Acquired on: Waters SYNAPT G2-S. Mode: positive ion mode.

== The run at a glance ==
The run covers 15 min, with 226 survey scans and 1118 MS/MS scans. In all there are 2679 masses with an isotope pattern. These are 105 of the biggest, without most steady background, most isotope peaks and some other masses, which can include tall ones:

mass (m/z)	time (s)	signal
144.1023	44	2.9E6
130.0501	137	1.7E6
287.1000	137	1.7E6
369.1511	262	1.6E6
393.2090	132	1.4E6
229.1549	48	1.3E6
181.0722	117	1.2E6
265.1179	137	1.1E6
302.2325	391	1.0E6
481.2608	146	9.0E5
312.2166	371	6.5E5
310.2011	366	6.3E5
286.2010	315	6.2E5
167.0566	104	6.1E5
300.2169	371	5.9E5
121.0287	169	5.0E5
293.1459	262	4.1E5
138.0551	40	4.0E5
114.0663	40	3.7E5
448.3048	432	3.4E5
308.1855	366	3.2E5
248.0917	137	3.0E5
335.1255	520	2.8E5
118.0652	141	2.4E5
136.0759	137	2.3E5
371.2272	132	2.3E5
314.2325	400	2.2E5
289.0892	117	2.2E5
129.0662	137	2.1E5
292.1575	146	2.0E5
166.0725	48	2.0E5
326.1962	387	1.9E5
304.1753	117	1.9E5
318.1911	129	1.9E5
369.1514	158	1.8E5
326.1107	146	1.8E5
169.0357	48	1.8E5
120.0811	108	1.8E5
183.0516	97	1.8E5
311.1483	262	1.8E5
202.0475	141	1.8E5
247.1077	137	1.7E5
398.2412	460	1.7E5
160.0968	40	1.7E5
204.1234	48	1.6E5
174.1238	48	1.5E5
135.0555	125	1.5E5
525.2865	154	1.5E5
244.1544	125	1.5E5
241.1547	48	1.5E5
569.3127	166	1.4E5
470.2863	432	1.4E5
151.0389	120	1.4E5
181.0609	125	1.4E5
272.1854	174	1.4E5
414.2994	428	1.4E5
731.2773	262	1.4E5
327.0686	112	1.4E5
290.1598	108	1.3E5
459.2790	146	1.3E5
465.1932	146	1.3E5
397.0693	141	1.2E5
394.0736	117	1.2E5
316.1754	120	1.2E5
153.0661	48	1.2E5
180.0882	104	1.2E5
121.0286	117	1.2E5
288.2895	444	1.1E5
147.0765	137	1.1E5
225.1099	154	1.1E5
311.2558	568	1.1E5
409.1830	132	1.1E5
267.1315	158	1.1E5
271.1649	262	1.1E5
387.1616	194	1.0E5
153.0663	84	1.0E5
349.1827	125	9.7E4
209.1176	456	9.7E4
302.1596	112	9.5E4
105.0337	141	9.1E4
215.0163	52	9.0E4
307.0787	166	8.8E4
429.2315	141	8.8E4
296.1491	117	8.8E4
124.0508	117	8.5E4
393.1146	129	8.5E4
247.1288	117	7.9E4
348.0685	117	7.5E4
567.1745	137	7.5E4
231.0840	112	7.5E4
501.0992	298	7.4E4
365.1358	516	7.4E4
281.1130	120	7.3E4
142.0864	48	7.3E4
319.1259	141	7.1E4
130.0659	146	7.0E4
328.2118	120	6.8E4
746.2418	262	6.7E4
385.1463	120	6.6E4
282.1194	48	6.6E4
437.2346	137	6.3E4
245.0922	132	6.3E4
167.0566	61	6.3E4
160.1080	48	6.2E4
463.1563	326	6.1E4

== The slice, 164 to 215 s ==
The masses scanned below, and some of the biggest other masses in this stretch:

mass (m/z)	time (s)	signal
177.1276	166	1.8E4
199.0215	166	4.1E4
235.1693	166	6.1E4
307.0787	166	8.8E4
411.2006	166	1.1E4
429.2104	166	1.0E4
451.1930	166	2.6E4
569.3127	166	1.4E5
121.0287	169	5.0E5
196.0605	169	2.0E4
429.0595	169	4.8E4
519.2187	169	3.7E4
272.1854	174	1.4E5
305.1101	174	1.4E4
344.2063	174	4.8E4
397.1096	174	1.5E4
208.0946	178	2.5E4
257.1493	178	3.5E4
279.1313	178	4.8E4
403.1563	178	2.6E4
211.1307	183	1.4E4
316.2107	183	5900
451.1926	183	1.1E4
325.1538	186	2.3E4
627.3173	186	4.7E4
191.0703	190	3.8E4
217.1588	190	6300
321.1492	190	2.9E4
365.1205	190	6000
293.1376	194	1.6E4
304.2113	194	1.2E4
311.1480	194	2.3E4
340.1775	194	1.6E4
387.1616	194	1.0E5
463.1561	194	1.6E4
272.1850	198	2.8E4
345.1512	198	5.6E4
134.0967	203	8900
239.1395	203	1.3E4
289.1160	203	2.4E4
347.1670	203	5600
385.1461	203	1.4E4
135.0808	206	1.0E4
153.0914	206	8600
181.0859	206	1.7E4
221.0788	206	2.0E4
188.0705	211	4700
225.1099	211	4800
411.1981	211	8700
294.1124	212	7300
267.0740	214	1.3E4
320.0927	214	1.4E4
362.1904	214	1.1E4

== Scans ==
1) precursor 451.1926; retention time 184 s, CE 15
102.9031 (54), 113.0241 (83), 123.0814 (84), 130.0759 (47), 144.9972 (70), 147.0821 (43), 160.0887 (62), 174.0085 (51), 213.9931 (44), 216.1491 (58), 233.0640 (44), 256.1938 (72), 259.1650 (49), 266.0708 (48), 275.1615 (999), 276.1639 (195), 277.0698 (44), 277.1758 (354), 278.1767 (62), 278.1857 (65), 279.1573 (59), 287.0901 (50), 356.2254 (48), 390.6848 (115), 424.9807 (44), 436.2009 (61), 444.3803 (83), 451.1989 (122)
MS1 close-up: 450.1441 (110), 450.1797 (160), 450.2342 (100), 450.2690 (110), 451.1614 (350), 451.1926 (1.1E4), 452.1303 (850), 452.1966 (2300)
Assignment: Mass differences fit C6H8O6 to 275.1615. Fragments with one fitting formula: 123.0814 C8H11O+, 113.0241 C5H5O3+.

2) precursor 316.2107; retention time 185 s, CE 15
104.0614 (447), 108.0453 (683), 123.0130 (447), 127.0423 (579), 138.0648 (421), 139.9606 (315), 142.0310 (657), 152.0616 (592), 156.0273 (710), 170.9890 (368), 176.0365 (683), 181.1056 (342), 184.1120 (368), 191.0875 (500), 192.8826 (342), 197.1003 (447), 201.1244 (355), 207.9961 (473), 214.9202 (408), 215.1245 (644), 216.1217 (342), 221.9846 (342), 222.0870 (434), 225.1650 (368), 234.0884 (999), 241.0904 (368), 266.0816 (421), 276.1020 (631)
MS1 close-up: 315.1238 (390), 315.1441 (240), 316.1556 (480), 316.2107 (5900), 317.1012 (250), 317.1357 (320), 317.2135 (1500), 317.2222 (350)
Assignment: Ion formula probably C16H30NO5+. This scan alone may not settle the call. Much of the strong signal is not assigned to this ion.

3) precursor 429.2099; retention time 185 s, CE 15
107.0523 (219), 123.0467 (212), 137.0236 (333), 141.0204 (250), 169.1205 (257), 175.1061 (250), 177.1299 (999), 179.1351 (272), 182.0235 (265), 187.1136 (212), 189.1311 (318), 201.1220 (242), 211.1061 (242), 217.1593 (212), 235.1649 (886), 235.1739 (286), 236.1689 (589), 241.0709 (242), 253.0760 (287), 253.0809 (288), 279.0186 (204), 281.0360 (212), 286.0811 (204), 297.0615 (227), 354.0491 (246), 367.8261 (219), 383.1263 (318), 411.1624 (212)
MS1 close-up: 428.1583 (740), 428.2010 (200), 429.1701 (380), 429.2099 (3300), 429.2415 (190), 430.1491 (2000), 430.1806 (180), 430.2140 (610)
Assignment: Unknown.

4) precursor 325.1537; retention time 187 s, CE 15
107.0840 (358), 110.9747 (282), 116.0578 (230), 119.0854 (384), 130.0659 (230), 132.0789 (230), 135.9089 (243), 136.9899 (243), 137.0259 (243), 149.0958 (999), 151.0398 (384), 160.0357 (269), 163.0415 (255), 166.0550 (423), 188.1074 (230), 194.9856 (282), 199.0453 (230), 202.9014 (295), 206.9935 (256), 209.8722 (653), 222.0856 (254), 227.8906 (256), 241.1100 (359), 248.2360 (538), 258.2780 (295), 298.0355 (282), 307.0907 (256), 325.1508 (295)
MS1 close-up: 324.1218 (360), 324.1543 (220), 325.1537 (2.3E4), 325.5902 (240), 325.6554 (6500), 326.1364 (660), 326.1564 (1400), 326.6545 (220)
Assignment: Fragments with one fitting formula: 130.0659 C9H8N+. Often a marker: 130.0659 (indole methylene); isomers are possible.

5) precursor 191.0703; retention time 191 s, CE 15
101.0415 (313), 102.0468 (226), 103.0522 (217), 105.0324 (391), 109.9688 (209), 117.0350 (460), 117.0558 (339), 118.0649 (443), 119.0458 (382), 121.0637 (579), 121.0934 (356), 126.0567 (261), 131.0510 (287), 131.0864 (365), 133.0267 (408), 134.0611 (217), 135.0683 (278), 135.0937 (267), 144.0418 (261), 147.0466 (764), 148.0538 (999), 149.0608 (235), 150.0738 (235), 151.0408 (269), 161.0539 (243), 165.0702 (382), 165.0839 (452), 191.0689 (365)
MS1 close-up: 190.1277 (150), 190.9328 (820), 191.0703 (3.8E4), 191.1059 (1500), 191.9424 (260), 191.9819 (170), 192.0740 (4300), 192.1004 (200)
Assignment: Ion formula probably C11H11O3+. Much of the strong signal is not assigned to this ion.

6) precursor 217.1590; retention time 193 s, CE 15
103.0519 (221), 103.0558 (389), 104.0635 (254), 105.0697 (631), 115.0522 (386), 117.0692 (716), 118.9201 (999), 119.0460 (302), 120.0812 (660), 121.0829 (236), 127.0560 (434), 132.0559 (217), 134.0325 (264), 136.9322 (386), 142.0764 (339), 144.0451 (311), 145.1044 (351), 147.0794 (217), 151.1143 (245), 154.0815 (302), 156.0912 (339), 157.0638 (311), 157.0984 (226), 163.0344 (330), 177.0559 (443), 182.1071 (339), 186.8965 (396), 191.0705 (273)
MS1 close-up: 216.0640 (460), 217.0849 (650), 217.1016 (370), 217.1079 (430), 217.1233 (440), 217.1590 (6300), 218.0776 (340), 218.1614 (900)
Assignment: Unknown.

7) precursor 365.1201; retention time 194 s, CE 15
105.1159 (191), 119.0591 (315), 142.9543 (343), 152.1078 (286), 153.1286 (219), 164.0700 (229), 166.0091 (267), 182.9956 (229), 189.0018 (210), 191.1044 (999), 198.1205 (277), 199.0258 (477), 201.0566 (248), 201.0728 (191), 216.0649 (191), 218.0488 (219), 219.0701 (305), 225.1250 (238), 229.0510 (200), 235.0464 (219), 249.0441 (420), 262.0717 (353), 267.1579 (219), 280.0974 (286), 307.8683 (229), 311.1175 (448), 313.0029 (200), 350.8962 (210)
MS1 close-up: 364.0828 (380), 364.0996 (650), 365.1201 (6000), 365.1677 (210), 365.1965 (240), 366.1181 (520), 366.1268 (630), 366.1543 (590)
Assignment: Ion formula probably C16H22NaO8+. This spectrum alone may not be enough to confirm it. Much of the strong signal is not assigned to this ion.

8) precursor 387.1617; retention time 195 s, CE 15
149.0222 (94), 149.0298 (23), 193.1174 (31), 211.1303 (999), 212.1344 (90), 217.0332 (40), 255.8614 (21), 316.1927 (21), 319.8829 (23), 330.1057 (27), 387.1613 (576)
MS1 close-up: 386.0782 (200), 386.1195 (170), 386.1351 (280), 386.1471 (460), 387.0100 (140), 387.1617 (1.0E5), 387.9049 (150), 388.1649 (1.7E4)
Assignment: Ion formula probably C16H28NaO9+. Another ion of the same compound would help confirm this. Estimated probability 0.62.
Peak assignments: m/z 211.1303 C10H20NaO3+; m/z 387.1613 C16H28NaO9+ precursor

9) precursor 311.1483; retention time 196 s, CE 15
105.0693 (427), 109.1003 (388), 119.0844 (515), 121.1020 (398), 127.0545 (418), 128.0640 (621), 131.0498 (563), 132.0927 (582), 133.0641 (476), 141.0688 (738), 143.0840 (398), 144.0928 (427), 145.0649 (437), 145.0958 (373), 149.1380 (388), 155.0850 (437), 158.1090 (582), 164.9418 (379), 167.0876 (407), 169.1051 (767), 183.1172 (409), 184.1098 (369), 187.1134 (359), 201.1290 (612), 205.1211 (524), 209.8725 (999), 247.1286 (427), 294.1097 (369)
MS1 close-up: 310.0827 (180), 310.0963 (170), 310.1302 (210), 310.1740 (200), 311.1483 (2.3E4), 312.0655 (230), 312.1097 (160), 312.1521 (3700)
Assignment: Ion formula probably C16H23O6+. Another ion of the same compound would help confirm this. Estimated probability 0.78.
Peak assignments: m/z 105.0693 C8H9+; m/z 109.1003 C8H13+; m/z 119.0844 C9H11+; m/z 121.1020 C9H13+; m/z 127.0545 C10H7+; m/z 131.0498 C9H7O+; m/z 133.0641 C9H9O+; m/z 141.0688 C11H9+; m/z 145.0649 C10H9O+; m/z 155.0850 C12H11+; m/z 183.1172 C14H15+; m/z 187.1134 C13H15O+; m/z 201.1290 C14H17O+; m/z 205.1211 C13H17O2+

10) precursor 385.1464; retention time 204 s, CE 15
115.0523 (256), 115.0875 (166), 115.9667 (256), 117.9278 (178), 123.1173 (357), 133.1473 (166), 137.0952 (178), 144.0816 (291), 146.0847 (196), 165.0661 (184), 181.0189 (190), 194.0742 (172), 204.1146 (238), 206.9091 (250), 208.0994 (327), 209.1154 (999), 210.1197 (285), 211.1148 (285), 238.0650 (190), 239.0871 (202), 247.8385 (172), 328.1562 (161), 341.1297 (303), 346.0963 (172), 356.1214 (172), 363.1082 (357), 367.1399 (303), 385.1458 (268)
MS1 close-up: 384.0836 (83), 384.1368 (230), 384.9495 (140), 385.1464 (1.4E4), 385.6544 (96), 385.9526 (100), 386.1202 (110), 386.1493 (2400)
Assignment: Ion formula C16H26NaO9+; adduct and structure open. This scan alone may not settle the call. Much of the strong signal is not assigned to this ion.

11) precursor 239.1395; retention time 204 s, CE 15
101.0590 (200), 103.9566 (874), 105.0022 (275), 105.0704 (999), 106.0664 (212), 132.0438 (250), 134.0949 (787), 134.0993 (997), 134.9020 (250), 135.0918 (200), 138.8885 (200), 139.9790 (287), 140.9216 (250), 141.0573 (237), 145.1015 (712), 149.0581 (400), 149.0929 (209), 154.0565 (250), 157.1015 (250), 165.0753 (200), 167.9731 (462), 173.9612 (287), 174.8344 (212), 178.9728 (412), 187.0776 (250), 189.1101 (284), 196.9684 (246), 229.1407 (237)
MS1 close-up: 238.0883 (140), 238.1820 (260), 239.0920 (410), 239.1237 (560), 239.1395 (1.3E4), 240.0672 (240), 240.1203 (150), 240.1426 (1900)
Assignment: Ion formula C12H19N2O3+; adduct and structure open. This scan alone may not settle the call. Much of the strong signal is not assigned to this ion.

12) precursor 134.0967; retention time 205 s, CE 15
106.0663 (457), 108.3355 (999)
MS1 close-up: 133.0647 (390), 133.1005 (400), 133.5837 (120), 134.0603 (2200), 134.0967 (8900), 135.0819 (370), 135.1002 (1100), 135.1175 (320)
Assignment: Ion formula C9H12N+; adduct and structure open. This scan alone may not settle the call. Much of the strong signal is not assigned to this ion.

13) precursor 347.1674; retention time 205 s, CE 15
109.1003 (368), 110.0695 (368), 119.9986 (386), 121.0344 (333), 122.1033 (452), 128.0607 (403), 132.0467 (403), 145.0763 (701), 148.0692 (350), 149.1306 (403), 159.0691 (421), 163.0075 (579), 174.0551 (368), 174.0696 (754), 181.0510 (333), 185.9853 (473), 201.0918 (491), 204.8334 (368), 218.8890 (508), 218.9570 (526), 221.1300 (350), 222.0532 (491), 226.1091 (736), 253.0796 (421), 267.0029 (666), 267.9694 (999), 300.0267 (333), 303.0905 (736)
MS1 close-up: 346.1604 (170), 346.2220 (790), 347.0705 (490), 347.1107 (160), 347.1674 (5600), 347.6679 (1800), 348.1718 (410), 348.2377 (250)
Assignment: Ion formula probably C16H27O8+. Another ion of the same compound would help confirm this. Much of the strong signal is not assigned to this ion.

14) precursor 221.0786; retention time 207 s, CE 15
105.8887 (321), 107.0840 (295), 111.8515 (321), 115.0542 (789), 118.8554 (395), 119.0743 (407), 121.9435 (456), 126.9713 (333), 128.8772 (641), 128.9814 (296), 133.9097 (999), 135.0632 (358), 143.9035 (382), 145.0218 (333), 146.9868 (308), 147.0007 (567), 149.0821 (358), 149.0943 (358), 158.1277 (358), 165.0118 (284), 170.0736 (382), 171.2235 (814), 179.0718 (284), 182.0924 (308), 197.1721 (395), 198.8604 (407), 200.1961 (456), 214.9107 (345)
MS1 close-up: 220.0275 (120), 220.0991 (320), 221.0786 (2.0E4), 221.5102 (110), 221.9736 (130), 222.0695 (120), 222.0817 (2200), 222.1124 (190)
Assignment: Ion formula probably C12H13O4+. Another ion of the same compound would help confirm this. Much of the strong signal is not assigned to this ion.

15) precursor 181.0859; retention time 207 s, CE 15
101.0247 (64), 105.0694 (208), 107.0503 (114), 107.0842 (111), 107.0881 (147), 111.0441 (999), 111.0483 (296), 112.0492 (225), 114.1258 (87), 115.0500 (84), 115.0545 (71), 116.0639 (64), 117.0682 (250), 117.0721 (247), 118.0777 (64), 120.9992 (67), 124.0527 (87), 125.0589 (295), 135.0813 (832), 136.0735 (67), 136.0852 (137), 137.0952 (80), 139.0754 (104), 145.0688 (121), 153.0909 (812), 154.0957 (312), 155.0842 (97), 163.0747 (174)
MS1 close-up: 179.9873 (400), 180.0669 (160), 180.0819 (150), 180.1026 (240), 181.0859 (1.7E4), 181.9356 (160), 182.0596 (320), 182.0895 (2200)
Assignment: Ion C10H13O3+, likely [M+H]+ of C10H12O3; structure open. Estimated probability 0.87.
Peak assignments: m/z 101.0247 C4H5O3+; m/z 105.0694 C8H9+; m/z 107.0503 C7H7O+; m/z 111.0441 C6H7O2+; m/z 115.0545 C9H7+; m/z 125.0589 C7H9O2+; m/z 135.0813 C9H11O+; m/z 137.0952 C9H13O+; m/z 139.0754 C8H11O2+; m/z 153.0909 C9H13O2+; m/z 163.0747 C10H11O2+

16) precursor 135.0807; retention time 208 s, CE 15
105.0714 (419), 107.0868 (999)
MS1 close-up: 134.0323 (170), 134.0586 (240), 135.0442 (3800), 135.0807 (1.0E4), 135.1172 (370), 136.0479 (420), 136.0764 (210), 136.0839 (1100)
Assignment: Appears at about the same time as scan 15, whose fragments include this mass, so it may be a piece broken off in the ion source. Going by this scan only: Ion C9H11O+, likely [M+H]+ of C9H10O; structure open. Estimated probability 0.71.
Peak assignments: m/z 105.0714 C8H9+; m/z 107.0868 C8H11+
Possible structures for C9H10O [M+H]+ (probability): 2,4-Dimethylbenzaldehyde, Cc1ccc(C=O)c(C)c1: 0.08; 3,4-Dimethylbenzaldehyde, Cc1ccc(C=O)cc1C: 0.08; 3,5-Dimethylbenzaldehyde, Cc1cc(C)cc(C=O)c1: 0.04; none of these: 0.80

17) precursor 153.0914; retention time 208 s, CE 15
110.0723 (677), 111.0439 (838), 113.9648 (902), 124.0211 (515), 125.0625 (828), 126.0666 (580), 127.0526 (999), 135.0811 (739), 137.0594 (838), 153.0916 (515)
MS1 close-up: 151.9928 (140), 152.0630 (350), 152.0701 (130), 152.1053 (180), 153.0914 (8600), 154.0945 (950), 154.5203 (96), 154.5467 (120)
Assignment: Appears at about the same time as scan 15, whose fragments include this mass, so it may be a piece formed before the scan. From this scan alone: Ion formula C9H13O2+; adduct and structure open. Estimated probability 0.97.
Peak assignments: m/z 111.0439 C6H7O2+; m/z 135.0811 C9H11O+; m/z 137.0594 C8H9O2+; m/z 153.0916 C9H13O2+ precursor
Possible structures for C9H12O2 [M+H]+ (probability): 2-Pentanoylfuran, CCCCC(=O)c1ccco1: 0.13; 1-(4-Methoxyphenyl)ethanol, COc1ccc(C(C)O)cc1: 0.05; none of these: 0.82

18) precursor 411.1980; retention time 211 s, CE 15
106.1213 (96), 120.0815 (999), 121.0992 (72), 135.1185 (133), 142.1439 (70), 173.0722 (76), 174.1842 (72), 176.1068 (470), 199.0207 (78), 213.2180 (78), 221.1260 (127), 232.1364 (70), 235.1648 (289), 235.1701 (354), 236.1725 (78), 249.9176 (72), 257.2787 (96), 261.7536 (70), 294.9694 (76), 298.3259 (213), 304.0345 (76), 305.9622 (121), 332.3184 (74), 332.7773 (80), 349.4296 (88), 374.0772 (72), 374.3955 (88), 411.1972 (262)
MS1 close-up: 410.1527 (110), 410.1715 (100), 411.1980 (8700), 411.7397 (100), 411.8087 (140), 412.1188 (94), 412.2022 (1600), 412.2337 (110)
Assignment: Tentative formulas, best first: C16H31N2O10+, score 0.09. Mass differences fit C6H8O6 to 235.1648. Fragments with one fitting formula: 174.1842 C10H24NO+, 120.0815 C8H10N+. Often a marker: 120.0815 (phenylalanine immonium); isomers are possible.

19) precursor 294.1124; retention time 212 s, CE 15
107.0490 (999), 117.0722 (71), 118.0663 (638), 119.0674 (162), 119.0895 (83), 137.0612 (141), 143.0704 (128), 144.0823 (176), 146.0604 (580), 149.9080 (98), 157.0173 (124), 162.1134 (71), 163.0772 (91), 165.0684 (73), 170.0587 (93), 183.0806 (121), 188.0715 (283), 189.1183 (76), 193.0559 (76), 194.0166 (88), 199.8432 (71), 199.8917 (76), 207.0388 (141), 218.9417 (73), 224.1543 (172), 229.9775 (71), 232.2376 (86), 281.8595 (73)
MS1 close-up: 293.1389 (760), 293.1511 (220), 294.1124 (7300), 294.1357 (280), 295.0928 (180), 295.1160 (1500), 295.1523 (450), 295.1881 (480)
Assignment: Ion formula probably C18H16NO3+. Estimated probability 0.52.
Peak assignments: m/z 107.0490 C7H7O+; m/z 118.0663 C8H8N+; m/z 137.0612 C8H9O2+; m/z 144.0823 C10H10N+; m/z 146.0604 C9H8NO+; m/z 183.0806 C13H11O+; m/z 188.0715 C11H10NO2+

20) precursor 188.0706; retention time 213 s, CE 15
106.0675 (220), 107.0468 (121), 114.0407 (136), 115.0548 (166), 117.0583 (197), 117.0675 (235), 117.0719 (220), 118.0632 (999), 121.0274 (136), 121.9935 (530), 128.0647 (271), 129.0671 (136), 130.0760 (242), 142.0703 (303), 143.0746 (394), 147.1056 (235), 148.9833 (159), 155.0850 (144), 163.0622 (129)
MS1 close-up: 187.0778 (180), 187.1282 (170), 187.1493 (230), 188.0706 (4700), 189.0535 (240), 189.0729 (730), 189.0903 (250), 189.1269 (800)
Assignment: Ion formula C11H10NO2+; adduct and structure open. Much of the strong signal is not assigned to this ion.

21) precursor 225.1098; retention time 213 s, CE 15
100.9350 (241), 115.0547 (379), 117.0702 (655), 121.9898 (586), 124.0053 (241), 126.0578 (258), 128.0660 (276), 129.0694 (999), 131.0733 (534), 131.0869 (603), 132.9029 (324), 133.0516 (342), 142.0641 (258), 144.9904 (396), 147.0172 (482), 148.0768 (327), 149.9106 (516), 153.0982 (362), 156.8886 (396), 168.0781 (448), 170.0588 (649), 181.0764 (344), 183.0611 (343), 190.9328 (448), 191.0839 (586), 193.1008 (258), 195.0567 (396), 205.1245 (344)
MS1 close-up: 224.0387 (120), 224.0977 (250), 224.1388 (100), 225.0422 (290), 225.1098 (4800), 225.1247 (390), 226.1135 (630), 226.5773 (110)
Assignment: No annotation.

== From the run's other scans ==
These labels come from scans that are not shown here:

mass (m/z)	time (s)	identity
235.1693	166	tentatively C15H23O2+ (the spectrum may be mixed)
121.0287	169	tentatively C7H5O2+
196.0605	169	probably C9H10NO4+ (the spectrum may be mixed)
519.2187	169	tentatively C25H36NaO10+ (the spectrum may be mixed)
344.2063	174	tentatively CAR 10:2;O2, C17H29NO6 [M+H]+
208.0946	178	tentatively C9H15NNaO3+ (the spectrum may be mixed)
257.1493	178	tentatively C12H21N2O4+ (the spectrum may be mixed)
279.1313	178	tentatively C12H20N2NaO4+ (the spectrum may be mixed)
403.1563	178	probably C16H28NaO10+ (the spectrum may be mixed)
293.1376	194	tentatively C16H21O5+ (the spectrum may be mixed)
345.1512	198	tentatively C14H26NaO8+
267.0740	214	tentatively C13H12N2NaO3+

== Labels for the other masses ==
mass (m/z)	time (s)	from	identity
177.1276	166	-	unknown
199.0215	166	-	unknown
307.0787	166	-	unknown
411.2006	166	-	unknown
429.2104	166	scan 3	unknown
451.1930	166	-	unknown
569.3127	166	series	likely a PEG-type polymer or detergent, one of a series with steps of C2H4O
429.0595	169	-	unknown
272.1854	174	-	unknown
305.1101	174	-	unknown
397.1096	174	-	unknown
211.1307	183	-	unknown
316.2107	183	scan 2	tentatively C16H30NO5+ (the spectrum may be mixed)
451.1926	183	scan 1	unknown
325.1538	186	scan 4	unknown
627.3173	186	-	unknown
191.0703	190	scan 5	tentatively C11H11O3+ (the spectrum may be mixed)
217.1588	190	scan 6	unknown
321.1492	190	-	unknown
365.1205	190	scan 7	tentatively C16H22NaO8+ (the spectrum may be mixed)
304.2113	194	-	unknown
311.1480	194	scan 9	tentatively C16H23O6+
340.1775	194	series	likely a PEG-type polymer or detergent, one of a series with steps of C2H4O
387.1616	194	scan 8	tentatively C16H28NaO9+
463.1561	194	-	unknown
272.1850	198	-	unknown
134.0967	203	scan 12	probably C9H12N+ (the spectrum may be mixed)
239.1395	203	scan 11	probably C12H19N2O3+ (the spectrum may be mixed)
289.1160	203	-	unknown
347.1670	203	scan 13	tentatively C16H27O8+ (the spectrum may be mixed)
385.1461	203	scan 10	probably C16H26NaO9+ (the spectrum may be mixed)
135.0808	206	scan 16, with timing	C9H11O+, probably an in-source fragment of the molecule that gives 181.0859 (C10H12O3)
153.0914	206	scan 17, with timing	C9H13O2+, probably an in-source fragment of the molecule that gives 181.0859 (C10H12O3)
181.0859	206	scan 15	probably C10H12O3 [M+H]+
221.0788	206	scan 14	tentatively C12H13O4+ (the spectrum may be mixed)
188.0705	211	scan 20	probably C11H10NO2+ (the spectrum may be mixed)
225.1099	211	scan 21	unknown
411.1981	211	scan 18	unknown
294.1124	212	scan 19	tentatively C18H16NO3+
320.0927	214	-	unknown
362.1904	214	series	likely a PEG-type polymer or detergent, one of a series with steps of C2H4O

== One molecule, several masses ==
- At 206 s, 3 masses probably come from one molecule, C10H12O3: 181.0859 [M+H]+, 135.0808 fragment and 153.0914 fragment.